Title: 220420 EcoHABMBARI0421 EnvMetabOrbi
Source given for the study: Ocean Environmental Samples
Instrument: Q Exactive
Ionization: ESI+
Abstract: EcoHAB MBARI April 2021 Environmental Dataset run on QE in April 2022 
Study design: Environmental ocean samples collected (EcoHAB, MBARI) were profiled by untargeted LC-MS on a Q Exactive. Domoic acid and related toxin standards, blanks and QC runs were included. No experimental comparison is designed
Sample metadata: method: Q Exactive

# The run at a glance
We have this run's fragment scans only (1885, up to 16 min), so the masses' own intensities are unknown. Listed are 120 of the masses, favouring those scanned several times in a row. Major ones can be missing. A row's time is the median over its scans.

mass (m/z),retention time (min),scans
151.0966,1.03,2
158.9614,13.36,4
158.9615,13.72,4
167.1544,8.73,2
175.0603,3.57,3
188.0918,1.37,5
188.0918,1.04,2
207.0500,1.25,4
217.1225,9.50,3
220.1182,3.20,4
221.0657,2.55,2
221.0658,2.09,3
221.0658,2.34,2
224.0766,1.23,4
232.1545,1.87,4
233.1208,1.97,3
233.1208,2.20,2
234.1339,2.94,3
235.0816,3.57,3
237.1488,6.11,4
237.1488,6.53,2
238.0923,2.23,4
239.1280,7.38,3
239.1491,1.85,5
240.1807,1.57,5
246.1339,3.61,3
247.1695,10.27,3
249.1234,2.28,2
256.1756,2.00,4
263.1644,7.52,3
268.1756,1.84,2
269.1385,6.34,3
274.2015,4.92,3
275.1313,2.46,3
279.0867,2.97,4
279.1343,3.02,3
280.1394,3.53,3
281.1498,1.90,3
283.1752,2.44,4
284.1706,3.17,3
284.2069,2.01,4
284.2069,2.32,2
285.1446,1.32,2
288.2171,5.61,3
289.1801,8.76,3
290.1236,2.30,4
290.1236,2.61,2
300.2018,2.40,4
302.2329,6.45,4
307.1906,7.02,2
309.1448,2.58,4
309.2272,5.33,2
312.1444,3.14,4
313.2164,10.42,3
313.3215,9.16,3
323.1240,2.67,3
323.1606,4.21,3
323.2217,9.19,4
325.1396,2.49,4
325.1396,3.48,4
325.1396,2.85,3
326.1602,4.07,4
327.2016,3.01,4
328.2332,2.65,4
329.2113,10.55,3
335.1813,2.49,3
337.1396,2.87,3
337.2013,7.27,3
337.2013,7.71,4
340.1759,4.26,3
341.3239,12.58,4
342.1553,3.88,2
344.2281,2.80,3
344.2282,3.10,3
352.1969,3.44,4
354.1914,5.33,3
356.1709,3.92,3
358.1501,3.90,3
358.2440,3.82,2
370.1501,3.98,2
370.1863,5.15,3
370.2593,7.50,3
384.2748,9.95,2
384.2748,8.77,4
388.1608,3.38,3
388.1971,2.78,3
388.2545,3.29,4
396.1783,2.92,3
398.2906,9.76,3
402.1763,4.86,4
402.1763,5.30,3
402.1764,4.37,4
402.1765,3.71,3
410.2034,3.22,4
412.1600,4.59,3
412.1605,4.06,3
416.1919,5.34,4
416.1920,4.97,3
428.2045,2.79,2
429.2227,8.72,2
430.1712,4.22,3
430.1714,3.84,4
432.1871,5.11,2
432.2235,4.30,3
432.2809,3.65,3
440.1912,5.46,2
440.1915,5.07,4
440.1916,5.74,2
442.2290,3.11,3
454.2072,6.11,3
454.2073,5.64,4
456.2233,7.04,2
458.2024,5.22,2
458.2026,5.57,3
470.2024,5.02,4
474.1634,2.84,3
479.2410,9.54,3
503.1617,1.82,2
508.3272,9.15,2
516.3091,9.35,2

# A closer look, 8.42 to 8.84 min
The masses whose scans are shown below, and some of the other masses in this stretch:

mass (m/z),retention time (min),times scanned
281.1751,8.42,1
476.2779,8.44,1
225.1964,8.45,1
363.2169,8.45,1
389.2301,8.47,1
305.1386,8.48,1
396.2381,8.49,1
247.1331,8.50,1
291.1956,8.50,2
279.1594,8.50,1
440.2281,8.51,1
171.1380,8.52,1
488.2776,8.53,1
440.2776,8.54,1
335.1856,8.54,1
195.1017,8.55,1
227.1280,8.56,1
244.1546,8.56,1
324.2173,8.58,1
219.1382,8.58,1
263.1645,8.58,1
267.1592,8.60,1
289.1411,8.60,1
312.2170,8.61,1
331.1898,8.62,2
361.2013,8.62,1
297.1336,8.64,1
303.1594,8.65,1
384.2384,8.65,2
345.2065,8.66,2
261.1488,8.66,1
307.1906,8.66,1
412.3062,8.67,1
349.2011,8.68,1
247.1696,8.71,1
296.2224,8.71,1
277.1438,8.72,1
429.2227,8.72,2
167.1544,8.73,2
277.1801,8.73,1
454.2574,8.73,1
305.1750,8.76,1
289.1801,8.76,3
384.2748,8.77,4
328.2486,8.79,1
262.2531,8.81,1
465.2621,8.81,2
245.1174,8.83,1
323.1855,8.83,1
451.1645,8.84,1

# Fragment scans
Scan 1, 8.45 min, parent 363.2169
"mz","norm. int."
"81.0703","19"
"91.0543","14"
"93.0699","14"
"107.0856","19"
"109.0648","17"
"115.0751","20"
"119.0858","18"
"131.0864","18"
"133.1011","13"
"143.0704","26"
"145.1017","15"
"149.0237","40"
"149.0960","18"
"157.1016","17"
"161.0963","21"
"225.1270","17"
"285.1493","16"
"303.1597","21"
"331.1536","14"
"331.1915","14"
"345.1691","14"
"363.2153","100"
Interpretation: Likely formula C21H30O5 ([M+H]+, ion C21H31O5+).
Peak assignments: 363.2153: precursor | 331.1915: C20H27O4+ (loss of CH4O) | 303.1597: C18H23O4+ (loss of C3H8O) | 285.1493: C18H21O3+ | 161.0963: C11H13O+ | 157.1016: C12H13+ | 149.0960: C10H13O+ | 149.0237: C8H5O3+ | 145.1017: C11H13+ | 143.0704: C7H11O3+ | 133.1011: C10H13+ | 131.0864: C10H11+ | 119.0858: C9H11+ | 115.0751: C6H11O2+ | 109.0648: C7H9O+ | 107.0856: C8H11+ | 93.0699: C7H9+ | 91.0543: C7H7+ | 81.0703: C6H9+
Candidates for C21H30O5 [M+H]+, with the chance of each: Hydrocortisone, CC12CCC(=O)C=C1CCC1C2C(O)CC2(C)C1CCC2(O)C(=O)CO: 16% | something else: 84%

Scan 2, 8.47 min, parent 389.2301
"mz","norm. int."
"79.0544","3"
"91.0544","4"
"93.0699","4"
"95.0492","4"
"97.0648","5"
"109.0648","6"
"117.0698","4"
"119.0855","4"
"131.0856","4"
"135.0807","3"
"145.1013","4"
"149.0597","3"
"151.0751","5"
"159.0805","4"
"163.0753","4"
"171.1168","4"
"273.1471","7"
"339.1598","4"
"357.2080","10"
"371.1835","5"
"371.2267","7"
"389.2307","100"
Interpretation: Tentative composition C21H34NaO5+.
Peak assignments: 389.2307: precursor | 273.1471: C15H22NaO3+ (loss of C6H12O2) | 171.1168: C13H15+ | 163.0753: C10H11O2+ | 159.0805: C11H11O+ | 151.0751: C9H11O2+ | 149.0597: C9H9O2+ | 145.1013: C11H13+ | 135.0807: C9H11O+ | 131.0856: C10H11+ | 119.0855: C9H11+ | 117.0698: C9H9+ | 109.0648: C7H9O+ | 97.0648: C6H9O+ | 95.0492: C6H7O+ | 93.0699: C7H9+ | 91.0544: C7H7+ | 79.0544: C6H7+

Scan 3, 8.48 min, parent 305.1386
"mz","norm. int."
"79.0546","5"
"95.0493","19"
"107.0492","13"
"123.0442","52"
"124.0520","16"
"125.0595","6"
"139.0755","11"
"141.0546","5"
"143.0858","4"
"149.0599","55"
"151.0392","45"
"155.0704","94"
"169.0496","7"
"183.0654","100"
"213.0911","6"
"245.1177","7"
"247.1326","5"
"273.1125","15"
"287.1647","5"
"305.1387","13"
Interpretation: Ion formula C17H21O5+; adduct and structure open.
Peak assignments: 305.1387: precursor | 273.1125: C16H17O4+ (loss of CH4O) | 247.1326: C15H19O3+ (loss of C2H2O2) | 245.1177: C15H17O3+ (loss of C2H4O2) | 213.0911: C14H13O2+ (loss of C3H8O3) | 183.0654: C9H11O4+ (loss of C8H10O) | 169.0496: C8H9O4+ (loss of C9H12O) | 155.0704: C8H11O3+ (loss of C9H10O2) | 151.0392: C8H7O3+ (loss of C9H14O2) | 149.0599: C9H9O2+ (loss of C8H12O3) | 143.0858: C11H11+ (loss of C6H10O5) | 141.0546: C7H9O3+ (loss of C10H12O2) | 139.0755: C8H11O2+ (loss of C9H10O3) | 125.0595: C7H9O2+ (loss of C10H12O3) | 124.0520: C7H8O2+• | 123.0442: C7H7O2+ (loss of C10H14O3) | 107.0492: C7H7O+ (loss of C10H14O4) | 95.0493: C6H7O+ | 79.0546: C6H7+

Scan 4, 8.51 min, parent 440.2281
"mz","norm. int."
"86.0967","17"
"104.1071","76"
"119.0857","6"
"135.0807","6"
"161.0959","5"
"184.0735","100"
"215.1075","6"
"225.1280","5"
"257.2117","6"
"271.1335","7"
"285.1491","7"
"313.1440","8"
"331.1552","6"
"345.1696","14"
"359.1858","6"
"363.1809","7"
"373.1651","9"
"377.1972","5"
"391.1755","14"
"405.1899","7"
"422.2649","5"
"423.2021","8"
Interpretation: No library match. Tentative formulas, best first: C22H34NO8+ 0.90. Assuming C22H34NO8+: fragment formulas: 423.2021 C22H31O8+, 391.1755 C21H27O7+, 377.1972 C21H29O6+, 373.1651 C21H25O6+, 363.1809 C20H27O6+, 359.1858 C21H27O5+, 345.1696 C20H25O5+, 331.1552 C19H23O5+, 313.1440 C19H21O4+, 257.2117 C15H29O3+, 225.1280 C16H17O+, 215.1075 C14H15O2+, 161.0959 C11H13O+, 135.0807 C9H11O+, 119.0857 C9H11+.

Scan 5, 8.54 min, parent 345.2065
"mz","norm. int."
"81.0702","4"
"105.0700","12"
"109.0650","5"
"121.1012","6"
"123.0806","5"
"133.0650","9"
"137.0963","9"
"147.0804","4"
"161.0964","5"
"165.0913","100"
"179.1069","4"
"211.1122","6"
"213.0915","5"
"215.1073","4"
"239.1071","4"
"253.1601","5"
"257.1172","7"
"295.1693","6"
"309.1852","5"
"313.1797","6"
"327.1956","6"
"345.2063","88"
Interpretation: Ion formula C21H29O4+; adduct and structure open.
Peak assignments: 345.2063: precursor | 327.1956: C21H27O3+ (loss of H2O) | 313.1797: C20H25O3+ (loss of CH4O) | 309.1852: C21H25O2+ (loss of 2 H2O) | 295.1693: C20H23O2+ | 257.1172: C16H17O3+ (loss of C5H12O) | 215.1073: C14H15O2+ (loss of C7H14O2) | 213.0915: C14H13O2+ (loss of C7H16O2) | 211.1122: C15H15O+ (loss of C6H14O3) | 179.1069: C11H15O2+ (loss of C10H14O2) | 165.0913: C10H13O2+ (loss of C11H16O2) | 161.0964: C11H13O+ (loss of C10H16O3) | 147.0804: C10H11O+ (loss of C11H18O3) | 137.0963: C9H13O+ | 133.0650: C9H9O+ | 123.0806: C8H11O+ | 121.1012: C9H13+ | 109.0650: C7H9O+ | 105.0700: C8H9+ | 81.0702: C6H9+

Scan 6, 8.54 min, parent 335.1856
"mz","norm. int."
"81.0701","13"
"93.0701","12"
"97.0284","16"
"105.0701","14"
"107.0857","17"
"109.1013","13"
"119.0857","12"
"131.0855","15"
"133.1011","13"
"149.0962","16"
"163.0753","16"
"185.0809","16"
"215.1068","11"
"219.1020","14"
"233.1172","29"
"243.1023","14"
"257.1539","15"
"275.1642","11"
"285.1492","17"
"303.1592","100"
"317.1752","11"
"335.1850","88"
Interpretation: Ion formula C19H27O5+; adduct and structure open.
Peak assignments: 335.1850: precursor | 317.1752: C19H25O4+ (loss of H2O) | 303.1592: C18H23O4+ (loss of CH4O) | 285.1492: C18H21O3+ | 275.1642: C17H23O3+ (loss of C2H4O2) | 257.1539: C17H21O2+ (loss of C2H6O3) | 233.1172: C14H17O3+ (loss of C5H10O2) | 219.1020: C13H15O3+ (loss of C6H12O2) | 215.1068: C14H15O2+ (loss of C5H12O3) | 185.0809: C9H13O4+ (loss of C10H14O) | 163.0753: C10H11O2+ (loss of C9H16O3) | 149.0962: C10H13O+ (loss of C9H14O4) | 133.1011: C10H13+ | 131.0855: C10H11+ | 119.0857: C9H11+ | 109.1013: C8H13+ | 107.0857: C8H11+ | 105.0701: C8H9+ | 97.0284: C5H5O2+ | 93.0701: C7H9+ | 81.0701: C6H9+

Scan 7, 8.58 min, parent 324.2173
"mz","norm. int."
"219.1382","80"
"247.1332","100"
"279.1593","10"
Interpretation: Likely formula C18H26O4 ([M+NH4]+, ion C18H30NO4+).
Peak assignments: 279.1593: C16H23O4+ (loss of C2H7N) | 247.1332: C15H19O3+ | 219.1382: C14H19O2+ (loss of C4H11NO2)

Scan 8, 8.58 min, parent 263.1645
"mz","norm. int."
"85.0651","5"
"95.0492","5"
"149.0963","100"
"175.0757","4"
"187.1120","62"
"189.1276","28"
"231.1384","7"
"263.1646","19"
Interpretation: Ion formula C16H23O3+; adduct and structure open.
Peak assignments: 263.1646: precursor | 231.1384: C15H19O2+ (loss of CH4O) | 189.1276: C13H17O+ (loss of C3H6O2) | 187.1120: C13H15O+ (loss of C3H8O2) | 175.0757: C11H11O2+ (loss of C5H12O) | 149.0963: C10H13O+ (loss of C6H10O2) | 95.0492: C6H7O+ (loss of C10H16O2) | 85.0651: C5H9O+ (loss of C11H14O2)

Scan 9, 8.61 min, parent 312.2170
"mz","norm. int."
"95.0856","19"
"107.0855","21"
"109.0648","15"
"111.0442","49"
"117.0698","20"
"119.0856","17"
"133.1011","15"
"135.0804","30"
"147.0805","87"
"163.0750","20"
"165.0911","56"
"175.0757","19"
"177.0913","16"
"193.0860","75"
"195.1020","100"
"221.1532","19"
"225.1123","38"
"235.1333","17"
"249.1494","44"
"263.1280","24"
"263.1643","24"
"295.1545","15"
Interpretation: Likely formula C17H26O4 ([M+NH4]+, ion C17H30NO4+).
Peak assignments: 263.1643: C16H23O3+ | 249.1494: C15H21O3+ | 235.1333: C14H19O3+ | 225.1123: C12H17O4+ (loss of C5H13N) | 221.1532: C14H21O2+ (loss of C3H9NO2) | 195.1020: C11H15O3+ (loss of C6H15NO) | 165.0911: C10H13O2+ (loss of C7H17NO2) | 163.0750: C10H11O2+ | 147.0805: C10H11O+ | 135.0804: C9H11O+ (loss of C8H19NO3) | 133.1011: C10H13+ (loss of C7H17NO4) | 119.0856: C9H11+ (loss of C8H19NO4) | 117.0698: C9H9+ | 111.0442: C6H7O2+ | 109.0648: C7H9O+ | 107.0855: C8H11+ | 95.0856: C7H11+

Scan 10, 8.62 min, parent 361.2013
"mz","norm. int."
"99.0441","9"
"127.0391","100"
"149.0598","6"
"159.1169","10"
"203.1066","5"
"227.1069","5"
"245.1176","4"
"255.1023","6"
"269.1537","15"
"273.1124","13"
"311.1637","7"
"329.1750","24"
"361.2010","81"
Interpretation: Ion formula C21H29O5+; adduct and structure open.
Peak assignments: 361.2010: precursor | 329.1750: C20H25O4+ (loss of CH4O) | 311.1637: C20H23O3+ | 273.1124: C16H17O4+ (loss of C5H12O) | 269.1537: C18H21O2+ (loss of C3H8O3) | 245.1176: C15H17O3+ (loss of C6H12O2) | 227.1069: C15H15O2+ (loss of C6H14O3) | 203.1066: C13H15O2+ (loss of C8H14O3) | 159.1169: C12H15+ | 149.0598: C9H9O2+ | 127.0391: C6H7O3+ | 99.0441: C5H7O2+

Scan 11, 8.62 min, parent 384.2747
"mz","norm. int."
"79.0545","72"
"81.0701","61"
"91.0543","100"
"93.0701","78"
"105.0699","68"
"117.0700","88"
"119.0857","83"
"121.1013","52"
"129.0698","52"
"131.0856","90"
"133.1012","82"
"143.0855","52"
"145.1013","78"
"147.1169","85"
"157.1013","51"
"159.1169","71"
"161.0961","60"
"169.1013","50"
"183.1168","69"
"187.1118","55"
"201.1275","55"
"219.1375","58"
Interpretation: Likely formula C21H34O5 ([M+NH4]+, ion C21H38NO5+).
Peak assignments: 201.1275: C14H17O+ | 187.1118: C13H15O+ | 183.1168: C14H15+ | 169.1013: C13H13+ | 161.0961: C11H13O+ | 159.1169: C12H15+ | 157.1013: C12H13+ | 147.1169: C11H15+ | 145.1013: C11H13+ | 143.0855: C11H11+ | 133.1012: C10H13+ | 131.0856: C10H11+ | 129.0698: C10H9+ | 121.1013: C9H13+ | 119.0857: C9H11+ | 117.0700: C9H9+ | 105.0699: C8H9+ | 93.0701: C7H9+ | 91.0543: C7H7+ | 81.0701: C6H9+ | 79.0545: C6H7+

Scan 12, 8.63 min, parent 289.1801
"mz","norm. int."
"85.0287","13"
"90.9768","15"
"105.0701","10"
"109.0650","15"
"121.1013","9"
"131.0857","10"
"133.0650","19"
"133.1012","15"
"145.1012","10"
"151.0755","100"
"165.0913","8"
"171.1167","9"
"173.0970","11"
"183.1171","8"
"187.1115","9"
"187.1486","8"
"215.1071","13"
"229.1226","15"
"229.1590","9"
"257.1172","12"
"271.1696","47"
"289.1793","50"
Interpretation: Ion formula C18H25O3+; adduct and structure open.
Peak assignments: 289.1793: precursor | 271.1696: C18H23O2+ (loss of H2O) | 229.1590: C16H21O+ (loss of C2H4O2) | 229.1226: C15H17O2+ (loss of C3H8O) | 215.1071: C14H15O2+ (loss of C4H10O) | 187.1486: C14H19+ (loss of C4H6O3) | 187.1115: C13H15O+ (loss of C5H10O2) | 183.1171: C14H15+ (loss of C4H10O3) | 173.0970: C12H13O+ (loss of C6H12O2) | 171.1167: C13H15+ (loss of C5H10O3) | 165.0913: C10H13O2+ (loss of C8H12O) | 151.0755: C9H11O2+ (loss of C9H14O) | 145.1012: C11H13+ (loss of C7H12O3) | 133.1012: C10H13+ (loss of C8H12O3) | 133.0650: C9H9O+ (loss of C9H16O2) | 131.0857: C10H11+ (loss of C8H14O3) | 121.1013: C9H13+ (loss of C9H12O3) | 109.0650: C7H9O+ (loss of C11H16O2) | 105.0701: C8H9+ (loss of C10H16O3) | 85.0287: C4H5O2+

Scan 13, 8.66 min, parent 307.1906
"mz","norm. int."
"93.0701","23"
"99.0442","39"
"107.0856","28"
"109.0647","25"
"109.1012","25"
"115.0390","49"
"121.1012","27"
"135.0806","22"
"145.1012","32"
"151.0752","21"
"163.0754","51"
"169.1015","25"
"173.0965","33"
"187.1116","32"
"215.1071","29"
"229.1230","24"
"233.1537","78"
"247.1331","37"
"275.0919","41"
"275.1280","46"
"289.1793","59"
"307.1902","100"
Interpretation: Ion formula C18H27O4+; adduct and structure open.
Peak assignments: 307.1902: precursor | 289.1793: C18H25O3+ (loss of H2O) | 247.1331: C15H19O3+ (loss of C3H8O) | 233.1537: C15H21O2+ (loss of C3H6O2) | 229.1230: C15H17O2+ | 187.1116: C13H15O+ (loss of C5H12O3) | 173.0965: C12H13O+ (loss of C6H14O3) | 163.0754: C10H11O2+ (loss of C8H16O2) | 151.0752: C9H11O2+ (loss of C9H16O2) | 145.1012: C11H13+ (loss of C7H14O4) | 135.0806: C9H11O+ (loss of C9H16O3) | 121.1012: C9H13+ (loss of C9H14O4) | 115.0390: C5H7O3+ (loss of C13H20O) | 109.1012: C8H13+ (loss of C10H14O4) | 109.0647: C7H9O+ (loss of C11H18O3) | 107.0856: C8H11+ | 99.0442: C5H7O2+ | 93.0701: C7H9+

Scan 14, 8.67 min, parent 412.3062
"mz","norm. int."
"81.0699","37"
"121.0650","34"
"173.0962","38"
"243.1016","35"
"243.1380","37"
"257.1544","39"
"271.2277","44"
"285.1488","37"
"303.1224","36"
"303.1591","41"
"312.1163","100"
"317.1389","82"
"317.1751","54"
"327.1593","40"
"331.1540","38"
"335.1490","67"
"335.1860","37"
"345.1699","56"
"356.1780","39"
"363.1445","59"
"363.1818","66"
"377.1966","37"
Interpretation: Tentative composition C23H42NO5+. Much of the strong signal is not assigned to this ion.

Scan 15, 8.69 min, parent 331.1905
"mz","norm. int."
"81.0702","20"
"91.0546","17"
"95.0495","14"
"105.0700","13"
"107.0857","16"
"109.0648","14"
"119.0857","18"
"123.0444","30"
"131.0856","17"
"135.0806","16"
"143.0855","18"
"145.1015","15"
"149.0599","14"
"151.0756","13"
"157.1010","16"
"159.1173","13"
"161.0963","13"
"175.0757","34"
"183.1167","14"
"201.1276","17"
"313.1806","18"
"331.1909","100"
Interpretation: Ion formula C20H27O4+; adduct and structure open.
Peak assignments: 331.1909: precursor | 313.1806: C20H25O3+ (loss of H2O) | 201.1276: C14H17O+ (loss of C6H10O3) | 183.1167: C14H15+ (loss of C6H12O4) | 175.0757: C11H11O2+ (loss of C9H16O2) | 161.0963: C11H13O+ (loss of C9H14O3) | 159.1173: C12H15+ (loss of C8H12O4) | 157.1010: C12H13+ (loss of C8H14O4) | 151.0756: C9H11O2+ (loss of C11H16O2) | 149.0599: C9H9O2+ (loss of C11H18O2) | 145.1015: C11H13+ (loss of C9H14O4) | 143.0855: C11H11+ (loss of C9H16O4) | 135.0806: C9H11O+ (loss of C11H16O3) | 131.0856: C10H11+ | 123.0444: C7H7O2+ | 119.0857: C9H11+ | 109.0648: C7H9O+ | 107.0857: C8H11+ | 105.0700: C8H9+ | 95.0495: C6H7O+ | 91.0546: C7H7+ | 81.0702: C6H9+

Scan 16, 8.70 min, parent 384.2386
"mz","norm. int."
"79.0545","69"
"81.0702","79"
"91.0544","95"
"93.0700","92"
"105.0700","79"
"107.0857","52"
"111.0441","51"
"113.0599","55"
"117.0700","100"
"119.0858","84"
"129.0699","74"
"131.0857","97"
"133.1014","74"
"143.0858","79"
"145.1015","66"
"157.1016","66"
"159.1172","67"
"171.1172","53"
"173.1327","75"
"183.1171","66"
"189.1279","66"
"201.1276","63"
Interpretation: Likely formula C20H30O6 ([M+NH4]+, ion C20H34NO6+).
Peak assignments: 201.1276: C14H17O+ | 189.1279: C13H17O+ (loss of C7H17NO5) | 183.1171: C14H15+ | 173.1327: C13H17+ | 171.1172: C13H15+ | 159.1172: C12H15+ | 157.1016: C12H13+ | 145.1015: C11H13+ | 143.0858: C11H11+ | 133.1014: C10H13+ | 131.0857: C10H11+ | 129.0699: C10H9+ | 119.0858: C9H11+ | 117.0700: C9H9+ | 113.0599: C6H9O2+ | 111.0441: C6H7O2+ | 107.0857: C8H11+ | 105.0700: C8H9+ | 93.0700: C7H9+ | 91.0544: C7H7+ | 81.0702: C6H9+ | 79.0545: C6H7+

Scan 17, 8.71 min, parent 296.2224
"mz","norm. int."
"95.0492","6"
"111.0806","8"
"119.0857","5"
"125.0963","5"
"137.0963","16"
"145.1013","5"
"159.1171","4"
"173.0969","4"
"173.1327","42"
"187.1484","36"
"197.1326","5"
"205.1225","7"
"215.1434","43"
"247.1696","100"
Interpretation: Likely formula C17H26O3 ([M+NH4]+, ion C17H30NO3+).
Peak assignments: 247.1696: C16H23O2+ | 215.1434: C15H19O+ | 197.1326: C15H17+ | 187.1484: C14H19+ | 159.1171: C12H15+ | 145.1013: C11H13+ | 137.0963: C9H13O+ (loss of C8H17NO2) | 125.0963: C8H13O+ (loss of C9H17NO2) | 119.0857: C9H11+ (loss of C8H19NO3) | 111.0806: C7H11O+ (loss of C10H19NO2) | 95.0492: C6H7O+

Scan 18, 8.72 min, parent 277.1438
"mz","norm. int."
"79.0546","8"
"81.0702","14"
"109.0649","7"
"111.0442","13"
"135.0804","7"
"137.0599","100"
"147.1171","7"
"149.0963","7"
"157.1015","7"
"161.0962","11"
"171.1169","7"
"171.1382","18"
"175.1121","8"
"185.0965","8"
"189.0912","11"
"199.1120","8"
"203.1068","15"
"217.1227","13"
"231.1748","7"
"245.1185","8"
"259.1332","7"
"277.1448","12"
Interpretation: Ion formula C16H21O4+; adduct and structure open.
Peak assignments: 277.1448: precursor | 259.1332: C16H19O3+ (loss of H2O) | 245.1185: C15H17O3+ (loss of CH4O) | 217.1227: C14H17O2+ (loss of C2H4O2) | 203.1068: C13H15O2+ (loss of C3H6O2) | 199.1120: C14H15O+ (loss of C2H6O3) | 189.0912: C12H13O2+ (loss of C4H8O2) | 185.0965: C13H13O+ (loss of C3H8O3) | 175.1121: C12H15O+ (loss of C4H6O3) | 171.1169: C13H15+ (loss of C3H6O4) | 161.0962: C11H13O+ (loss of C5H8O3) | 157.1015: C12H13+ (loss of C4H8O4) | 149.0963: C10H13O+ (loss of C6H8O3) | 147.1171: C11H15+ (loss of C5H6O4) | 137.0599: C8H9O2+ (loss of C8H12O2) | 135.0804: C9H11O+ (loss of C7H10O3) | 111.0442: C6H7O2+ (loss of C10H14O2) | 109.0649: C7H9O+ (loss of C9H12O3) | 81.0702: C6H9+ (loss of C10H12O4) | 79.0546: C6H7+ (loss of C10H14O4)

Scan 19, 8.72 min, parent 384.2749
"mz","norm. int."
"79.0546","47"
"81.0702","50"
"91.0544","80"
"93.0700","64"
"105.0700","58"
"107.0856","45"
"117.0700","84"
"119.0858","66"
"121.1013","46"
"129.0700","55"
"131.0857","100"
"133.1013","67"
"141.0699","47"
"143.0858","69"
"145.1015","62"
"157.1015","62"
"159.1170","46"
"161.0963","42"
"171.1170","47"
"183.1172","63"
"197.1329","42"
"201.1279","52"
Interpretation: Ion formula C21H38NO5+; adduct and structure open.
Peak assignments: 201.1279: C14H17O+ | 197.1329: C15H17+ | 183.1172: C14H15+ | 171.1170: C13H15+ | 161.0963: C11H13O+ | 159.1170: C12H15+ | 157.1015: C12H13+ | 145.1015: C11H13+ | 143.0858: C11H11+ | 141.0699: C11H9+ | 133.1013: C10H13+ | 131.0857: C10H11+ | 129.0700: C10H9+ | 121.1013: C9H13+ | 119.0858: C9H11+ | 117.0700: C9H9+ | 107.0856: C8H11+ | 105.0700: C8H9+ | 93.0700: C7H9+ | 91.0544: C7H7+ | 81.0702: C6H9+ | 79.0546: C6H7+

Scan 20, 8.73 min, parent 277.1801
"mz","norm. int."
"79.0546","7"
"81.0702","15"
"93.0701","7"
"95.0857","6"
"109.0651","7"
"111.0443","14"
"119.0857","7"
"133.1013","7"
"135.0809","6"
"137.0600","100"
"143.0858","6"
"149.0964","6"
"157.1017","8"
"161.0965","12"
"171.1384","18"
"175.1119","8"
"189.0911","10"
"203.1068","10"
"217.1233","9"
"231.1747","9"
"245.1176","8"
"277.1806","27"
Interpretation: Ion formula C17H25O3+; adduct and structure open.
Peak assignments: 277.1806: precursor | 231.1747: C16H23O+ (loss of CH2O2) | 217.1233: C14H17O2+ (loss of C3H8O) | 203.1068: C13H15O2+ (loss of C4H10O) | 189.0911: C12H13O2+ (loss of C5H12O) | 175.1119: C12H15O+ (loss of C5H10O2) | 171.1384: C10H19O2+ (loss of C7H6O) | 161.0965: C11H13O+ (loss of C6H12O2) | 157.1017: C12H13+ (loss of C5H12O3) | 149.0964: C10H13O+ (loss of C7H12O2) | 143.0858: C11H11+ (loss of C6H14O3) | 137.0600: C8H9O2+ (loss of C9H16O) | 135.0809: C9H11O+ (loss of C8H14O2) | 133.1013: C10H13+ (loss of C7H12O3) | 119.0857: C9H11+ (loss of C8H14O3) | 111.0443: C6H7O2+ (loss of C11H18O) | 109.0651: C7H9O+ (loss of C10H16O2) | 95.0857: C7H11+ (loss of C10H14O3) | 93.0701: C7H9+ (loss of C10H16O3) | 81.0702: C6H9+ (loss of C11H16O3) | 79.0546: C6H7+ (loss of C11H18O3)

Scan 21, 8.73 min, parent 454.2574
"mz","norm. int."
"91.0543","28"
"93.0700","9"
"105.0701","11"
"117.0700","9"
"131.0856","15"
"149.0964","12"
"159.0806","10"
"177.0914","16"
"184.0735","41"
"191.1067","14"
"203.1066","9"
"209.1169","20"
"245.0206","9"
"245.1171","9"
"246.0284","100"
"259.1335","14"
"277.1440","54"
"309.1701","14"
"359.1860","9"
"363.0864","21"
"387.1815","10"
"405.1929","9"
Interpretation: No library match. Tentative formulas, best first: C20H41NO8P+ 0.09. Low-mass fragments fit 149.0964 C10H13O+, 131.0856 C10H11+, 117.0700 C9H9+, 105.0701 C8H9+, 93.0700 C7H9+, 91.0543 C7H7+. Possible markers: 91.0543 (benzyl or tropylium).

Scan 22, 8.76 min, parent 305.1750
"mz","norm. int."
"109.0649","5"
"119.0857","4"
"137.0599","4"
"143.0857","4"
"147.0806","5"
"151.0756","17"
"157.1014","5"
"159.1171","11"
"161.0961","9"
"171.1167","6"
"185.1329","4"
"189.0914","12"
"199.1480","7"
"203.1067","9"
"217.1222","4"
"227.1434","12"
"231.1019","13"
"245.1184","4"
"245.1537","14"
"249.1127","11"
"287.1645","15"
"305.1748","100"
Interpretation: Ion formula C18H25O4+; adduct and structure open.
Peak assignments: 305.1748: precursor | 287.1645: C18H23O3+ (loss of H2O) | 249.1127: C14H17O4+ (loss of C4H8) | 245.1537: C16H21O2+ (loss of C2H4O2) | 245.1184: C15H17O3+ (loss of C3H8O) | 231.1019: C14H15O3+ (loss of C4H10O) | 227.1434: C16H19O+ (loss of C2H6O3) | 217.1222: C14H17O2+ (loss of C4H8O2) | 203.1067: C13H15O2+ (loss of C5H10O2) | 199.1480: C15H19+ (loss of C3H6O4) | 189.0914: C12H13O2+ (loss of C6H12O2) | 185.1329: C14H17+ (loss of C4H8O4) | 171.1167: C13H15+ (loss of C5H10O4) | 161.0961: C11H13O+ (loss of C7H12O3) | 159.1171: C12H15+ (loss of C6H10O4) | 157.1014: C12H13+ (loss of C6H12O4) | 151.0756: C9H11O2+ (loss of C9H14O2) | 147.0806: C10H11O+ (loss of C8H14O3) | 143.0857: C11H11+ (loss of C7H14O4) | 137.0599: C8H9O2+ (loss of C10H16O2) | 119.0857: C9H11+ (loss of C9H14O4) | 109.0649: C7H9O+ (loss of C11H16O3)

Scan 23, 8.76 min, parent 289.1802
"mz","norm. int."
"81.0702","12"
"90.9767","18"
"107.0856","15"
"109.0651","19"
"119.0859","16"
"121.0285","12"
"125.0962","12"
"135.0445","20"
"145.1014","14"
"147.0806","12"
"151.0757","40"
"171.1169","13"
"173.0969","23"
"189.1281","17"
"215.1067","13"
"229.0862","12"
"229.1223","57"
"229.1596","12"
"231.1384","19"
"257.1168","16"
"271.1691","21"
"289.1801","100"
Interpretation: Ion formula C18H25O3+; adduct and structure open.
Peak assignments: 289.1801: precursor | 271.1691: C18H23O2+ (loss of H2O) | 231.1384: C15H19O2+ (loss of C3H6O) | 229.1596: C16H21O+ (loss of C2H4O2) | 229.1223: C15H17O2+ (loss of C3H8O) | 215.1067: C14H15O2+ (loss of C4H10O) | 189.1281: C13H17O+ (loss of C5H8O2) | 173.0969: C12H13O+ (loss of C6H12O2) | 171.1169: C13H15+ (loss of C5H10O3) | 151.0757: C9H11O2+ (loss of C9H14O) | 147.0806: C10H11O+ (loss of C8H14O2) | 145.1014: C11H13+ (loss of C7H12O3) | 135.0445: C8H7O2+ (loss of C10H18O) | 125.0962: C8H13O+ (loss of C10H12O2) | 121.0285: C7H5O2+ (loss of C11H20O) | 119.0859: C9H11+ (loss of C9H14O3) | 109.0651: C7H9O+ (loss of C11H16O2) | 107.0856: C8H11+ (loss of C10H14O3) | 81.0702: C6H9+

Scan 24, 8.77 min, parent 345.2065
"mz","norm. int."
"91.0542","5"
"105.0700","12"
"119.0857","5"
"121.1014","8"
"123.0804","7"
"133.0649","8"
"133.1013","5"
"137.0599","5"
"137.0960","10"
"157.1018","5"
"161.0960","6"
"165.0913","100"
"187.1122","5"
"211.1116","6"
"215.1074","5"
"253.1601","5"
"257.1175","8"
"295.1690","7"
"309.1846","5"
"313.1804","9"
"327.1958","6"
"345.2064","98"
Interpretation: Ion formula C21H29O4+; adduct and structure open.
Peak assignments: 345.2064: precursor | 327.1958: C21H27O3+ (loss of H2O) | 313.1804: C20H25O3+ (loss of CH4O) | 309.1846: C21H25O2+ (loss of 2 H2O) | 295.1690: C20H23O2+ | 257.1175: C16H17O3+ (loss of C5H12O) | 215.1074: C14H15O2+ (loss of C7H14O2) | 211.1116: C15H15O+ (loss of C6H14O3) | 187.1122: C13H15O+ (loss of C8H14O3) | 165.0913: C10H13O2+ (loss of C11H16O2) | 161.0960: C11H13O+ (loss of C10H16O3) | 157.1018: C12H13+ (loss of C9H16O4) | 137.0960: C9H13O+ | 137.0599: C8H9O2+ | 133.1013: C10H13+ | 133.0649: C9H9O+ | 123.0804: C8H11O+ | 121.1014: C9H13+ | 119.0857: C9H11+ | 105.0700: C8H9+ | 91.0542: C7H7+

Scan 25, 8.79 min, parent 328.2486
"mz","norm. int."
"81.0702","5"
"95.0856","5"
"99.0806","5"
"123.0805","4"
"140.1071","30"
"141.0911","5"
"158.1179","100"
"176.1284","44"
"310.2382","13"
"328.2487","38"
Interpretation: Level 3: C18H33NO4 | [M+H]+ | CC(C)CC1NC(=O)CCCCCCCC(C)OC(=O)CC1O or isomer.
Peak assignments: 328.2487: precursor | 310.2382: C18H32NO3+ (loss of H2O) | 176.1284: C8H18NO3+ (loss of C10H16O) | 158.1179: C8H16NO2+ (loss of C10H18O2) | 140.1071: C8H14NO+ (loss of C10H20O3) | 123.0805: C8H11O+

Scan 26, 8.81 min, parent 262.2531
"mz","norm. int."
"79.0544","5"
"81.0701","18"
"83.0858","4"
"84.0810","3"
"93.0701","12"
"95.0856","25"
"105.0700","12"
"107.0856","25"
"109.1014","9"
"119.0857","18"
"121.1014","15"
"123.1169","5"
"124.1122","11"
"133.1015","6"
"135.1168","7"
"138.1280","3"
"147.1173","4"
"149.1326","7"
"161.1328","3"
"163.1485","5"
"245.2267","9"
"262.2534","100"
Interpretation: Ion formula C18H32N+; adduct and structure open.
Peak assignments: 262.2534: precursor | 245.2267: C18H29+ (loss of NH3) | 163.1485: C12H19+ (loss of C6H13N) | 161.1328: C12H17+ (loss of C6H15N) | 149.1326: C11H17+ (loss of C7H15N) | 147.1173: C11H15+ (loss of C7H17N) | 138.1280: C9H16N+ (loss of C9H16) | 135.1168: C10H15+ (loss of C8H17N) | 133.1015: C10H13+ (loss of C8H19N) | 124.1122: C8H14N+ (loss of C10H18) | 123.1169: C9H15+ (loss of C9H17N) | 121.1014: C9H13+ (loss of C9H19N) | 119.0857: C9H11+ (loss of C9H21N) | 109.1014: C8H13+ (loss of C10H19N) | 107.0856: C8H11+ (loss of C10H21N) | 105.0700: C8H9+ (loss of C10H23N) | 95.0856: C7H11+ (loss of C11H21N) | 93.0701: C7H9+ (loss of C11H23N) | 84.0810: C5H10N+ (loss of C13H22) | 83.0858: C6H11+ (loss of C12H21N) | 81.0701: C6H9+ (loss of C12H23N) | 79.0544: C6H7+ (loss of C12H25N)

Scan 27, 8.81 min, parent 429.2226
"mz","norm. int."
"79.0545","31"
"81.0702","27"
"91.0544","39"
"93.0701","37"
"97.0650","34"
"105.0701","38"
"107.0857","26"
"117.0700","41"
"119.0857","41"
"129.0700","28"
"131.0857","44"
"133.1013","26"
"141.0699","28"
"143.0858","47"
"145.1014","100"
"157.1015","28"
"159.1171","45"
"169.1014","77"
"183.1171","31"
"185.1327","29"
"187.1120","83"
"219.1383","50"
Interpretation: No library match. Tentative formulas, best first: C20H33N2O8+ 0.16. Low-mass fragments fit 169.1014 C13H13+, 159.1171 C12H15+, 157.1015 C12H13+, 145.1014 C11H13+, 143.0858 C11H11+, 141.0699 C11H9+, 133.1013 C10H13+, 131.0857 C10H11+, 129.0700 C10H9+, 119.0857 C9H11+, 117.0700 C9H9+, 107.0857 C8H11+, 105.0701 C8H9+, 97.0650 C6H9O+, 93.0701 C7H9+, 91.0544 C7H7+, 81.0702 C6H9+, 79.0545 C6H7+. Possible markers: 91.0544 (benzyl or tropylium).

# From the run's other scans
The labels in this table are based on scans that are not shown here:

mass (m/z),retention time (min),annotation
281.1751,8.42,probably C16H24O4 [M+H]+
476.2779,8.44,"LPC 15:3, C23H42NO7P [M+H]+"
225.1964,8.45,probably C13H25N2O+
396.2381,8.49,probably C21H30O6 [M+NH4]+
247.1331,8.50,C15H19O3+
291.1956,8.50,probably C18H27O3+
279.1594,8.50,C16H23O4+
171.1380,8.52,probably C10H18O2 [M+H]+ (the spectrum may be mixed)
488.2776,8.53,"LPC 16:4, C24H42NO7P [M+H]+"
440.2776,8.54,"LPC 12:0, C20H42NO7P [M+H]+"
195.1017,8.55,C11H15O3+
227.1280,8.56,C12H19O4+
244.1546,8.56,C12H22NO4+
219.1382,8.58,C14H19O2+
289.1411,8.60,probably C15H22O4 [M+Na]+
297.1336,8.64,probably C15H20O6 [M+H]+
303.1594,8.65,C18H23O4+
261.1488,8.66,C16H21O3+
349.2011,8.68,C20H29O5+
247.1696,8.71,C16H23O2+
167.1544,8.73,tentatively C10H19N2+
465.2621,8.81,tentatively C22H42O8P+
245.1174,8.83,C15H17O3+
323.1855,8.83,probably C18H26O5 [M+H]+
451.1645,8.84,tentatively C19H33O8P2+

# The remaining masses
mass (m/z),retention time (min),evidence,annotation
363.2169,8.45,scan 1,probably C21H30O5 [M+H]+
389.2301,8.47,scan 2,tentatively C21H34NaO5+
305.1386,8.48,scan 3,C17H21O5+
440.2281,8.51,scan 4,not assigned
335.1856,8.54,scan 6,C19H27O5+
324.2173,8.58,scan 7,probably C18H26O4 [M+NH4]+
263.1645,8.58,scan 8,C16H23O3+
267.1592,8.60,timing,probably [M+H]+ of the molecule that gives 289.1411 (C15H22O4)
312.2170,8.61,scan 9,probably C17H26O4 [M+NH4]+
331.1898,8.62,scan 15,C20H27O4+
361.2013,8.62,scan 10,C21H29O5+
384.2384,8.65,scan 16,probably C20H30O6 [M+NH4]+
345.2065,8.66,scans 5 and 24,C21H29O4+
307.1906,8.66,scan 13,C18H27O4+
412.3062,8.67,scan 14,tentatively C23H42NO5+ (the spectrum may be mixed)
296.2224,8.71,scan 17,probably C17H26O3 [M+NH4]+
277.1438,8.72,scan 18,C16H21O4+
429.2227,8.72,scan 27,not assigned
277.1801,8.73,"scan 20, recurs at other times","C17H25O3+ (perhaps background, or a peak's tail)"
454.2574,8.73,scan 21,not assigned
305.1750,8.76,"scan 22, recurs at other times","C18H25O4+ (perhaps background, or a peak's tail)"
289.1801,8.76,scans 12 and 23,C18H25O3+
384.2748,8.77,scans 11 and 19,probably C21H34O5 [M+NH4]+
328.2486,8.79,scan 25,"tentatively CC(C)CC1NC(=O)CCCCCCCC(C)OC(=O)CC1O or an isomer, C18H33NO4 [M+H]+"
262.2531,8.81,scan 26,C18H32N+

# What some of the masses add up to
- At 8.60 min, 2 masses probably come from one molecule, C15H22O4: 289.1411 [M+Na]+ and 267.1592 [M+H]+.